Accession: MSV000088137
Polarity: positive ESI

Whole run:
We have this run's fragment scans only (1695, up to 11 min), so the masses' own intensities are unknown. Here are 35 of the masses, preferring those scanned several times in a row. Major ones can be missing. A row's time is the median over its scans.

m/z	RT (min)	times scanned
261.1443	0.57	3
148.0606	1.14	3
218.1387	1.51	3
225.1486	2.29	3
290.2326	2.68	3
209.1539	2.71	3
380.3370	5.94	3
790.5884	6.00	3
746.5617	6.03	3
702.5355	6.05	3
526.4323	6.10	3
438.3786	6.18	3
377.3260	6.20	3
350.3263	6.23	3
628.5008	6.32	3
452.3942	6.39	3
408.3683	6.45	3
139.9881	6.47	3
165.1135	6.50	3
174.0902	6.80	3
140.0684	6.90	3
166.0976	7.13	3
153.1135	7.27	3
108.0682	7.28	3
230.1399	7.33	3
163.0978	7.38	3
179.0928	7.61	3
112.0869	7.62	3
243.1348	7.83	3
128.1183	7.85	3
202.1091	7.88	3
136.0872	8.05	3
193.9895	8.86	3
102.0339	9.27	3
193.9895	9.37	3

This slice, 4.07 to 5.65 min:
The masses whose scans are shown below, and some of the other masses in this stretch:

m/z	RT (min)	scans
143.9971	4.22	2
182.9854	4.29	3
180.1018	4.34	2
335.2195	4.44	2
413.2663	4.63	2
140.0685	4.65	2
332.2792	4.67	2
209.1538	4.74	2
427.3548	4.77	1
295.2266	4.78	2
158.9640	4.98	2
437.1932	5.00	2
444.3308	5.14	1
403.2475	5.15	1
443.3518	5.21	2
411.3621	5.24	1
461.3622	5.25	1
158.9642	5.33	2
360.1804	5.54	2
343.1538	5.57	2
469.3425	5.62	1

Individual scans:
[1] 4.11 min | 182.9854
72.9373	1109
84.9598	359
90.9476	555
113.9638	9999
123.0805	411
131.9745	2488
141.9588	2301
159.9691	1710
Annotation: Likely inorganic or metal-containing ion. Confidence 0.80.

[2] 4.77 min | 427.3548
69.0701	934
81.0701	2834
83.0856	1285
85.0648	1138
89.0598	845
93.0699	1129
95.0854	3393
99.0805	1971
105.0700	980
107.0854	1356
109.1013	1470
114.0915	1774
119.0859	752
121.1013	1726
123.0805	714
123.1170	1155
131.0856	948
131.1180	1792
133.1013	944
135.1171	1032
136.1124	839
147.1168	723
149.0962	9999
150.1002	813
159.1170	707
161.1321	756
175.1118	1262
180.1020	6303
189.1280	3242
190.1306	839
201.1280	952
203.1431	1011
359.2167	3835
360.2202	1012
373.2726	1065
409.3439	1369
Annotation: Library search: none. No confident formula. Mass differences fit H2O to 409.3439. Fragments with one fitting formula: 161.1321 C12H17+, 159.1170 C12H15+, 149.0962 C10H13O+, 147.1168 C11H15+, 136.1124 C9H14N+, 135.1171 C10H15+, 133.1013 C10H13+, 131.1180 C6H15N2O+, 131.0856 C10H11+, 123.1170 C9H15+, 123.0805 C8H11O+, 121.1013 C9H13+, 119.0859 C9H11+, 114.0915 C6H12NO+, 109.1013 C8H13+, 107.0854 C8H11+, 105.0700 C8H9+, 99.0805 C6H11O+, 95.0854 C7H11+, 93.0699 C7H9+, 89.0598 C4H9O2+, 85.0648 C5H9O+, 83.0856 C6H11+, 81.0701 C6H9+, 69.0701 C5H9+.

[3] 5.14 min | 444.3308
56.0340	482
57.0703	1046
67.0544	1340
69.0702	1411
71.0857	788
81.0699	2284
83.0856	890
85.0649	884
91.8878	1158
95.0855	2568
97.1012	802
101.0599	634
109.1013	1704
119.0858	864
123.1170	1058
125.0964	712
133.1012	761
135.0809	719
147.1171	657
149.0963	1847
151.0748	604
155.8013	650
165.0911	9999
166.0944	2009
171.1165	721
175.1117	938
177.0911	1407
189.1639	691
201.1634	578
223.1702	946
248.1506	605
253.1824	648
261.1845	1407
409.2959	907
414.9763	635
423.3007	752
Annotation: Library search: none. Candidate ion formulas, none certain: C24H46NO6+, score 0.28. Fragments with one fitting formula: 171.1165 C13H15+, 149.0963 C10H13O+, 147.1171 C11H15+, 135.0809 C9H11O+, 133.1012 C10H13+, 125.0964 C8H13O+, 123.1170 C9H15+, 119.0858 C9H11+, 109.1013 C8H13+, 101.0599 C5H9O2+, 97.1012 C7H13+, 95.0855 C7H11+, 85.0649 C5H9O+, 83.0856 C6H11+, 81.0699 C6H9+, 71.0857 C5H11+, 69.0702 C5H9+, 67.0544 C5H7+, 57.0703 C4H9+.

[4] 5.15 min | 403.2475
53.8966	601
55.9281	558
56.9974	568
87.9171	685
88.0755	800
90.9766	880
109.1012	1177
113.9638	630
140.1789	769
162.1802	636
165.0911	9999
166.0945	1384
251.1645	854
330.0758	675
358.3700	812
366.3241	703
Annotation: Tentative composition C24H35O5+. Confidence 0.85.
Fragment ions: m/z 56.9974 C2HO2+ | m/z 109.1012 C8H13+ | m/z 165.0911 C10H13O2+ | m/z 251.1645 C15H23O3+

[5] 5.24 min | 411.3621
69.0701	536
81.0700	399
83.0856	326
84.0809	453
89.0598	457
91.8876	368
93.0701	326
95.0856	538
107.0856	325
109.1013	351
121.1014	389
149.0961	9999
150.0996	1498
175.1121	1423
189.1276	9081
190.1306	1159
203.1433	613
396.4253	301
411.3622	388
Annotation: Tentatively CC(C)=CCCC(C)CCCC(C)=CCCC1(C)CCc2cc(C)c(C)c(C)c2O1 or a related isomer (C29H46O, [M+H]+). Confidence 0.51. Class: Prenol lipids.
Fragment ions: m/z 69.0701 C5H9+ | m/z 95.0856 C7H11+ | m/z 149.0961 C10H13O+ | m/z 175.1121 C12H15O+ | m/z 189.1276 C13H17O+ | m/z 203.1433 C14H19O+ | m/z 411.3622 precursor
Chance of each structure: CC(C)=CCCC(C)CCCC(C)=CCCC1(C)CCc2cc(C)c(C)c(C)c2O1 as [M+H]+ (0.09) | CC(C)=CCCC(C)CCCC(C)CCCC1(C)CCc2c(C)c(O)c(C)c(C)c2O1 as [M+H-H2O]+ (0.06) | CC(C)=CCCC(C)CCCC(C)=CCCC1(C)CCc2c(C)cc(C)c(C)c2O1 as [M+H]+ (in silico) (0.03) | none of these (0.82)

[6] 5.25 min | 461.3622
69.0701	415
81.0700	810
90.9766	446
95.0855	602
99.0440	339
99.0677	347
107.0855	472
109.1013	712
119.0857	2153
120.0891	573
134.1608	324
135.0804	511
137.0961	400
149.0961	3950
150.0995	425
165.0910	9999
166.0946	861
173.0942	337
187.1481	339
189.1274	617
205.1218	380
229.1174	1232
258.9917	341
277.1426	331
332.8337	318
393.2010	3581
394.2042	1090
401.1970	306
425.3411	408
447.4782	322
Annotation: C29H49O4+; most likely C29H48O4 as [M+H]+. No structure assigned. Confidence 0.78. Class: Prenol lipids.
Fragment ions: m/z 69.0701 C5H9+ | m/z 81.0700 C6H9+ | m/z 95.0855 C7H11+ | m/z 107.0855 C8H11+ | m/z 109.1013 C8H13+ | m/z 119.0857 C9H11+ | m/z 135.0804 C9H11O+ | m/z 137.0961 C9H13O+ | m/z 149.0961 C10H13O+ | m/z 165.0910 C10H13O2+ | m/z 189.1274 C13H17O+ | m/z 425.3411 C29H45O2+ loss of 2 H2O
Chance of each structure for C29H48O4 [M+H]+: 13'-carboxy-alpha-tocopherol, Cc1c(C)c2c(c(C)c1O)CCC(C)(CCCC(C)CCCC(C)CCCC(C)C(=O)O)O2 (0.55) | none of these (0.45)

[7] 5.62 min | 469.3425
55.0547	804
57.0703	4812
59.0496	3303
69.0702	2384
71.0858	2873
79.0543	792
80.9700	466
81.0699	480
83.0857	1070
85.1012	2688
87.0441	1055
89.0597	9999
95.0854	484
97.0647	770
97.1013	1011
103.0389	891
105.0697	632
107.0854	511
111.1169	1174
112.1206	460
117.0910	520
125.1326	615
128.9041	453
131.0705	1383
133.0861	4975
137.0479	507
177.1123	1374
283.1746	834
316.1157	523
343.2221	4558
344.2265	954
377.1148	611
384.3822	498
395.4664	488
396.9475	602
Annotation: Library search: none. No confident formula. Fragments with one fitting formula: 133.0861 C6H13O3+, 131.0705 C6H11O3+, 125.1326 C9H17+, 117.0910 C6H13O2+, 111.1169 C8H15+, 107.0854 C8H11+, 105.0697 C8H9+, 103.0389 C4H7O3+, 97.1013 C7H13+, 97.0647 C6H9O+, 89.0597 C4H9O2+, 87.0441 C4H7O2+, 85.1012 C6H13+, 83.0857 C6H11+, 79.0543 C6H7+, 71.0858 C5H11+, 69.0702 C5H9+, 59.0496 C3H7O+, 57.0703 C4H9+, 55.0547 C4H7+.

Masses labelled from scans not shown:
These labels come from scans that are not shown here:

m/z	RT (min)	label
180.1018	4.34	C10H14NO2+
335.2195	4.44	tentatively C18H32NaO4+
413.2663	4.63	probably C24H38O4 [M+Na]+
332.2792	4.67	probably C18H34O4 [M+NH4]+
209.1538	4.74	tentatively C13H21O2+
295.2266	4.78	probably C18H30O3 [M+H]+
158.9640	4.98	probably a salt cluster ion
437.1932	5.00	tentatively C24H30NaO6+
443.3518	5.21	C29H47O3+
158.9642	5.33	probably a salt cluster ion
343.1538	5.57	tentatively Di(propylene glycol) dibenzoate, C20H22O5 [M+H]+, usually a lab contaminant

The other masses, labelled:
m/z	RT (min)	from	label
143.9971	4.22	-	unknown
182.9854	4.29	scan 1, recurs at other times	probably an inorganic or metal-containing ion (perhaps background, or a peak's tail)
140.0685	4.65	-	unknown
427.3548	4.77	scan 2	unknown
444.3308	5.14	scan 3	unknown
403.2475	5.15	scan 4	tentatively C24H35O5+
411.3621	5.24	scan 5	tentatively CC(C)=CCCC(C)CCCC(C)=CCCC1(C)CCc2cc(C)c(C)c(C)c2O1 or an isomer, C29H46O [M+H]+
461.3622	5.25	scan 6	probably C29H48O4 [M+H]+
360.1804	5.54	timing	probably [M+NH4]+ of the molecule that gives 343.1538 (tentatively Di(propylene glycol) dibenzoate), usually a lab contaminant
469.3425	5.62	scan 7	unknown

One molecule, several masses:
- At 5.57 min, 2 masses probably come from one molecule, tentatively Di(propylene glycol) dibenzoate (C20H22O5), usually a lab contaminant: 343.1538 [M+H]+ and 360.1804 [M+NH4]+.